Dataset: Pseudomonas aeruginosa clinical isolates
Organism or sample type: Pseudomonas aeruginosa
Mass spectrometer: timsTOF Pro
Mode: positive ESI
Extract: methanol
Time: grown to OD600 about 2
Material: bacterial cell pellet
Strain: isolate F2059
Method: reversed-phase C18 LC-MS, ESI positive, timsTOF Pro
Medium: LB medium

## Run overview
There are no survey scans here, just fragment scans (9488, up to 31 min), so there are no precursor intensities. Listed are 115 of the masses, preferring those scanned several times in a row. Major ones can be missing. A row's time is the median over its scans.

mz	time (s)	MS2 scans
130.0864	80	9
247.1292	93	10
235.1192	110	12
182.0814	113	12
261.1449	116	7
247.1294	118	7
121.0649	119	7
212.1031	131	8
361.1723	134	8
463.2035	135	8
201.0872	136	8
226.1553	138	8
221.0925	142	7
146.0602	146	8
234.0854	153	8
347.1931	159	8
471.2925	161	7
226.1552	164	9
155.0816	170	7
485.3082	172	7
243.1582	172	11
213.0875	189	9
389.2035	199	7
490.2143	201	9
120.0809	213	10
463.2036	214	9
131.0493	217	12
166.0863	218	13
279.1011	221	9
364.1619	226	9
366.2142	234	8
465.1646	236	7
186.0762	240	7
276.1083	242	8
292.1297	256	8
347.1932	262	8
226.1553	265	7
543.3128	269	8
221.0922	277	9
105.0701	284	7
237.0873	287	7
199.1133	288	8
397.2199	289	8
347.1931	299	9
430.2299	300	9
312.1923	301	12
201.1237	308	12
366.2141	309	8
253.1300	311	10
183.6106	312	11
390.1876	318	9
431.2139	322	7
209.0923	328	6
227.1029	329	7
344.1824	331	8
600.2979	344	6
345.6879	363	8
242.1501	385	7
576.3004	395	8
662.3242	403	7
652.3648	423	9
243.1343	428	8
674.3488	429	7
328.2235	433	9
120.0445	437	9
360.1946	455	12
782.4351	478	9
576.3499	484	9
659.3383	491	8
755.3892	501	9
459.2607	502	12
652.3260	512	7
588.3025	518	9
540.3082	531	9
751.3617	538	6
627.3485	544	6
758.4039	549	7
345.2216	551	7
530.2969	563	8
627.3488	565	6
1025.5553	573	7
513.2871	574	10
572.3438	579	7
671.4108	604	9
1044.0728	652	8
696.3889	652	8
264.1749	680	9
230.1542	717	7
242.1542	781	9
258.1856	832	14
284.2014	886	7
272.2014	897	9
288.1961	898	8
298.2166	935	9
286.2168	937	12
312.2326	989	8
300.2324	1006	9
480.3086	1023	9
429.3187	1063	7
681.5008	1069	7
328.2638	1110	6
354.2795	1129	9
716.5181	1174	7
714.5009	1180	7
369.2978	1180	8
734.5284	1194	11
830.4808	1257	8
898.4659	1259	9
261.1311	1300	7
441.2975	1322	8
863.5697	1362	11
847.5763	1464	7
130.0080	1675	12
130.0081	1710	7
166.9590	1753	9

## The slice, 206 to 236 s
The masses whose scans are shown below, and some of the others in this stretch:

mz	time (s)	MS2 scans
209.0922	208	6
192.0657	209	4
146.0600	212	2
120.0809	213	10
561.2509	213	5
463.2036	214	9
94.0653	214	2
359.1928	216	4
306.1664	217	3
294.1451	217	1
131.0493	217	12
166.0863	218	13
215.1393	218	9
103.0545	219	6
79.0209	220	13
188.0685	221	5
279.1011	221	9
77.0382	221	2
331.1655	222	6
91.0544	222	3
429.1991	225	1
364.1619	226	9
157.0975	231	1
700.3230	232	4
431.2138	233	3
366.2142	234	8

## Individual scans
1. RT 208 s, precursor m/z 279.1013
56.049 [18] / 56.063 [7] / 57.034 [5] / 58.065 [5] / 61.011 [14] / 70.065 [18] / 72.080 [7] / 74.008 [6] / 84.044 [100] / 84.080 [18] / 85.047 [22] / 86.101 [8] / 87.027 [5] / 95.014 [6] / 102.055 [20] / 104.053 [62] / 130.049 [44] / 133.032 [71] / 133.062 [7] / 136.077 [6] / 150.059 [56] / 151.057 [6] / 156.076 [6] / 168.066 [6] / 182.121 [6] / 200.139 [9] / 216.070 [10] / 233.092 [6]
[M+H]+ of C10H18N2O5S. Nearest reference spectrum gamma-Glutamylmethionine, CSCCC(N=C(O)CCC(N)C(=O)O)C(=O)O; the fit is partial, so an isomer is as likely.
Annotated peaks: 56.049: C3H6N+; 61.011: C2H5S+; 84.044: C4H6NO+; 87.027: C4H7S+; 102.055: C4H8NO2+; 104.053: C4H10NS+; 130.049: C5H8NO3+; 133.032: C5H9O2S+; 150.059: C5H12NO2S+; 168.066: C8H10NO3+; 216.070: C9H14NO3S+ (CH5NO2 lost)

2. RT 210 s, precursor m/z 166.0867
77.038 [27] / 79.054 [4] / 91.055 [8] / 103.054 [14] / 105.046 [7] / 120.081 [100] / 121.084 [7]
Phenylalanine, NC(Cc1ccccc1)C(=O)O; C9H11NO2, [M+H]+. No standard was run. Estimated probability 0.92.
Candidates for C9H11NO2 [M+H]+, with the chance of each: Phenylalanine, NC(Cc1ccccc1)C(=O)O: 0.92; other: 0.08
Annotated peaks: 77.038: C6H5+ phenyl; 79.054: C6H7+ from *c1ccccc1; 91.055: C7H7+ benzyl/tropylium; 103.054: C8H7+ (CH5NO2 lost); 120.081: C8H10N+ phenylalanine immonium

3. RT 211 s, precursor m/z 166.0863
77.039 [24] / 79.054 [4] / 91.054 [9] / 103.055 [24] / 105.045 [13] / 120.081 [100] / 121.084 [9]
Phenylalanine, NC(Cc1ccccc1)C(=O)O; C9H11NO2, [M+H]+. No standard was run. Estimated probability 0.93. Class: Carboxylic acids and derivatives.
Candidates for C9H11NO2 [M+H]+, with the chance of each: Phenylalanine, NC(Cc1ccccc1)C(=O)O: 0.93; other: 0.07
Annotated peaks: 77.039: C6H5+ phenyl; 79.054: C6H7+ from *c1ccccc1; 91.054: C7H7+ benzyl/tropylium; 103.055: C8H7+ (CH5NO2 lost); 120.081: C8H10N+ phenylalanine immonium

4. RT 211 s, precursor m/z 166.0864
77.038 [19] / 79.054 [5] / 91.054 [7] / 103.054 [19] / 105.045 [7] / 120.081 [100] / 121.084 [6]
Level 2: Phenylalanine | C9H11NO2 | [M+H]+ | NC(Cc1ccccc1)C(=O)O.
Annotated peaks: 77.038: C6H5+ phenyl; 79.054: C6H7+ from *c1ccccc1; 91.054: C7H7+ benzyl/tropylium; 103.054: C8H7+ (CH5NO2 lost); 120.081: C8H10N+ phenylalanine immonium

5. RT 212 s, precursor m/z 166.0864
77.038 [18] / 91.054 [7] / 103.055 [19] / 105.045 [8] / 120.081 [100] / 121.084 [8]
Ion formula C9H12NO2+; adduct and structure open. Estimated probability 1.00.
Annotated peaks: 77.038: C6H5+ (C3H7NO2 lost); 91.054: C7H7+ (C2H5NO2 lost); 103.055: C8H7+ (CH5NO2 lost); 120.081: C8H10N+ (CH2O2 lost)

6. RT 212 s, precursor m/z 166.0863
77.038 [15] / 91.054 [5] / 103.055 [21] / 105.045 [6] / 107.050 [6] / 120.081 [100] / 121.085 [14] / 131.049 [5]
[M+H]+ of Phenylalanine (C9H11NO2); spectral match. NC(Cc1ccccc1)C(=O)O.
Annotated peaks: 77.038: C6H5+ phenyl; 91.054: C7H7+ benzyl/tropylium; 103.055: C8H7+ (CH5NO2 lost); 107.050: C7H7O+ (C2H5NO lost); 120.081: C8H10N+ phenylalanine immonium

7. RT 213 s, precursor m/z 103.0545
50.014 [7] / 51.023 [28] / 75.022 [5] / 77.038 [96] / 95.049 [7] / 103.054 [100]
Ion formula C8H7+; adduct and structure open. Estimated probability 0.99.
Annotated peaks: 51.023: C4H3+ (C4H4 lost); 77.038: C6H5+ (C2H2 lost); 103.054: precursor

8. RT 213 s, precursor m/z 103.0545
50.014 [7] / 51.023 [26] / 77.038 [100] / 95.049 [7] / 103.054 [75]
Ion formula C8H7+; adduct and structure open. Estimated probability 0.99.
Annotated peaks: 51.023: C4H3+ (C4H4 lost); 77.038: C6H5+ (C2H2 lost); 103.054: precursor

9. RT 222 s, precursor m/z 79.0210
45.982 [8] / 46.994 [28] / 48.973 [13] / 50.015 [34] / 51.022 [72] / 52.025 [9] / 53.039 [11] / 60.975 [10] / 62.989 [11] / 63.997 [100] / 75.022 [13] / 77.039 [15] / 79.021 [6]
Ion formula probably C2H7OS+. A better scan would help confirm this.

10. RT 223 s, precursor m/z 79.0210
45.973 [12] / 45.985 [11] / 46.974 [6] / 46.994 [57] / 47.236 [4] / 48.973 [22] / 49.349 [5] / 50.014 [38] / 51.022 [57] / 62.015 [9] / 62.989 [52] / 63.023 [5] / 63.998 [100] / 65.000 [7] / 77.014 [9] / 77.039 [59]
Ion formula probably C2H7OS+. A better scan would help confirm this. Estimated probability 0.77.
Annotated peaks: 46.994: CH3S+ (CH4O lost); 62.989: CH3OS+ (CH4 lost)

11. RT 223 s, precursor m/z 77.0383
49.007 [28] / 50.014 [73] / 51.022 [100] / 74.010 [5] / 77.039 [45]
Ion formula probably C6H5+. A better scan would help confirm this. Estimated probability 0.76.
Annotated peaks: 49.007: C4H+ (C2H4 lost); 50.014: C4H2+•; 51.022: C4H3+ (C2H2 lost); 77.039: precursor

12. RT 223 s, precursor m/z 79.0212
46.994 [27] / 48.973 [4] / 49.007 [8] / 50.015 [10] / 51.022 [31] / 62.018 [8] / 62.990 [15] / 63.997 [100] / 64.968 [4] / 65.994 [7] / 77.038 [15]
[M+H]+ of C2H6OS, probably Dimethyl sulfoxide, C[S+](C)[O-]. A better scan would help confirm this. Estimated probability 0.73.
Candidates for C2H6OS [M+H]+, with the chance of each: Dimethyl sulfoxide, C[S+](C)[O-]: 0.73; other: 0.27
Annotated peaks: 46.994: CH3S+ (CH4O lost); 48.973: HOS+ (C2H6 lost); 62.990: CH3OS+ (CH4 lost)

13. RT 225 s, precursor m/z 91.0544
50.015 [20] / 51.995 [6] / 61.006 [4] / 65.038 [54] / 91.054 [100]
Ion formula probably C7H7+. Estimated probability 0.54.
Annotated peaks: 50.015: C4H2+•; 65.038: C5H5+ (C2H2 lost); 91.054: precursor

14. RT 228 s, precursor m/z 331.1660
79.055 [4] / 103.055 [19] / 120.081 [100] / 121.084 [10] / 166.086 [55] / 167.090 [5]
This mass peaks at the same time as that of scan 2, and together they fit one molecule, C9H11NO2, as [M+H]+ there and [2M+H]+ here. The ion is then C18H23N2O4+.
Annotated peaks: 79.055: C6H7+; 103.055: C8H7+; 120.081: C8H10N+; 166.086: C9H12NO2+

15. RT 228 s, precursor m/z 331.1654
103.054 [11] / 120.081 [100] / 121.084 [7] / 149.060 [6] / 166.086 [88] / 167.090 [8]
This mass peaks at the same time as that of scan 2, and the two masses fit one molecule, C9H11NO2, as [M+H]+ there and [2M+H]+ here. That would make the ion C18H23N2O4+.
Annotated peaks: 103.054: C8H7+; 120.081: C8H10N+; 149.060: C9H9O2+; 166.086: C9H12NO2+

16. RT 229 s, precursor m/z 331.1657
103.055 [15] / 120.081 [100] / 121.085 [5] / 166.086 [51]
This mass peaks at the same time as that of scan 2, and together they fit one molecule, C9H11NO2, as [M+H]+ there and [2M+H]+ here. So this ion is probably C18H23N2O4+.
Annotated peaks: 103.055: C8H7+; 120.081: C8H10N+; 166.086: C9H12NO2+

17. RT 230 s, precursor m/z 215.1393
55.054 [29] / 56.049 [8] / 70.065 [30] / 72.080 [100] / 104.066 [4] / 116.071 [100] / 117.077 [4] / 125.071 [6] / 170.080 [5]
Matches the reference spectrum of Valylproline. Formula C10H18N2O3, ion [M+H]+, structure CC(C)C(N)C(=O)N1CCCC1C(=O)O.
Annotated peaks: 55.054: C4H7+; 70.065: C4H8N+ pyrrolinium (proline/pyrrolidine immonium); 72.080: C4H10N+ valine immonium; 116.071: C5H10NO2+ from *N1CCCC1C(=O)O; 125.071: C6H9N2O+ (C4H10O2 lost)

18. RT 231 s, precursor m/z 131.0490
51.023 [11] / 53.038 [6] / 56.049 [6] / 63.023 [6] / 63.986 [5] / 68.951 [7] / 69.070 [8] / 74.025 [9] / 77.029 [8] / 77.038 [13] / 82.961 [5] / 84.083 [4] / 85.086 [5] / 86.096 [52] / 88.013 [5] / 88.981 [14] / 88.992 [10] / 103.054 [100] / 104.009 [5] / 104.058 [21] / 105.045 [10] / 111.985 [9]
Mass differences fit CO to 103.054. By mass alone: 103.054 C8H7+, 77.038 C6H5+, 69.070 C5H9+, 63.023 C5H3+, 56.049 C3H6N+, 51.023 C4H3+. No confident formula. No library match.

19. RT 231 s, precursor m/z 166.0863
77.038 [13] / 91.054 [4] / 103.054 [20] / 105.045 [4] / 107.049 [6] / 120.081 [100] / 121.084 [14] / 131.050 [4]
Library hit: Phenylalanine; C9H11NO2; [M+H]+; NC(Cc1ccccc1)C(=O)O.
Annotated peaks: 77.038: C6H5+ (C3H7NO2 lost); 91.054: C7H7+ (C2H5NO2 lost); 103.054: C8H7+ (CH5NO2 lost); 107.049: C7H7O+ (C2H5NO lost); 120.081: C8H10N+ (CH2O2 lost)

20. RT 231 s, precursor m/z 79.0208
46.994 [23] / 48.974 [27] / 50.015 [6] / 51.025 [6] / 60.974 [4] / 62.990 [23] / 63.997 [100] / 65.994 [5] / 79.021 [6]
[M+H]+ of C2H6OS, probably Dimethyl sulfoxide, C[S+](C)[O-]. A better scan would help confirm this. Estimated probability 0.73.
Candidates for C2H6OS [M+H]+, with the chance of each: Dimethyl sulfoxide, C[S+](C)[O-]: 0.73; other: 0.27
Annotated peaks: 46.994: CH3S+ (CH4O lost); 48.974: HOS+ (C2H6 lost); 62.990: CH3OS+ (CH4 lost); 79.021: precursor

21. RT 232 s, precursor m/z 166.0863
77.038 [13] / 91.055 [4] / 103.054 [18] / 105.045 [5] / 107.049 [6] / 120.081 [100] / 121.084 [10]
[M+H]+ of Phenylalanine (C9H11NO2); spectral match. c1ccccc1CC(N)C(=O)O.
Annotated peaks: 77.038: C6H5+ phenyl; 91.055: C7H7+ benzyl/tropylium; 103.054: C8H7+ (CH5NO2 lost); 107.049: C7H7O+ (C2H5NO lost); 120.081: C8H10N+ phenylalanine immonium

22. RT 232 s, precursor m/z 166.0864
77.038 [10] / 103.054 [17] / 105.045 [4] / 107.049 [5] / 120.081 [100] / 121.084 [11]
[M+H]+ of Phenylalanine (C9H11NO2); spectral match. NC(Cc1ccccc1)C(=O)O.
Annotated peaks: 77.038: C6H5+ (C3H7NO2 lost); 103.054: C8H7+ (CH5NO2 lost); 107.049: C7H7O+ (C2H5NO lost); 120.081: C8H10N+ (CH2O2 lost)

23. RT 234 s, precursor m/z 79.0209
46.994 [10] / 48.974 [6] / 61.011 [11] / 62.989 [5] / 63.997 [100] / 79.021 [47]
[M+H]+ of C2H6OS, probably Dimethyl sulfoxide, C[S+](C)[O-]. Estimated probability 0.78.
Candidates for C2H6OS [M+H]+, with the chance of each: Dimethyl sulfoxide, C[S+](C)[O-]: 0.78; other: 0.22
Annotated peaks: 48.974: HOS+ (C2H6 lost); 61.011: C2H5S+ (H2O lost); 62.989: CH3OS+ (CH4 lost); 79.021: precursor

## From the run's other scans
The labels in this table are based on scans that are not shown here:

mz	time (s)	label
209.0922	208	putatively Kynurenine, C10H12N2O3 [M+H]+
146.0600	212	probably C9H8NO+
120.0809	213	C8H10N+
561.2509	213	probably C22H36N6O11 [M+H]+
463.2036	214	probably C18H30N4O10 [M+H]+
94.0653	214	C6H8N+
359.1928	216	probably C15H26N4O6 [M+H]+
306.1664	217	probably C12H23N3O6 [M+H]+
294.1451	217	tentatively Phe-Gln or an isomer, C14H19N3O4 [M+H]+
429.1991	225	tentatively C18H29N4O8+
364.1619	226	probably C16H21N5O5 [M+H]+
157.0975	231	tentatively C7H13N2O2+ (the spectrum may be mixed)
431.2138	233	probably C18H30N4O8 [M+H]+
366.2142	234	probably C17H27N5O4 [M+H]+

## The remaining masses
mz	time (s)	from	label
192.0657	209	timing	probably [M+H-NH3]+ of the molecule that gives 209.0922 (putatively Kynurenine)
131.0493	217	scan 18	no label
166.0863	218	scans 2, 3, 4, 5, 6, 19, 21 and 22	Phenylalanine, C9H11NO2 [M+H]+
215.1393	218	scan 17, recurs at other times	putatively Valylproline, C10H18N2O3 [M+H]+ (perhaps background, or a peak's tail)
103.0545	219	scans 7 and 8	C8H7+
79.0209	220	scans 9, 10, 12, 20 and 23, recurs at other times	likely Dimethyl sulfoxide, C2H6OS [M+H]+, usually a lab contaminant (perhaps background, or a peak's tail)
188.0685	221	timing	probably [M+Na]+ of the molecule that gives 166.0863 (Phenylalanine)
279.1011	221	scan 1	tentatively gamma-Glutamylmethionine or an isomer, C10H18N2O5S [M+H]+
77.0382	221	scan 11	tentatively C6H5+
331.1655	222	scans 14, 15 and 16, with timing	probably [2M+H]+ of the molecule that gives 166.0863 (Phenylalanine)
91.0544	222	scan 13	tentatively C7H7+
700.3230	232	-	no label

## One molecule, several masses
- At 208 s, 2 masses probably come from one molecule, putatively Kynurenine (C10H12N2O3): 209.0922 [M+H]+ and 192.0657 [M+H-NH3]+.
- At 218 s, 3 masses probably come from one molecule, Phenylalanine (C9H11NO2): 166.0863 [M+H]+, 188.0685 [M+Na]+ and 331.1655 [2M+H]+.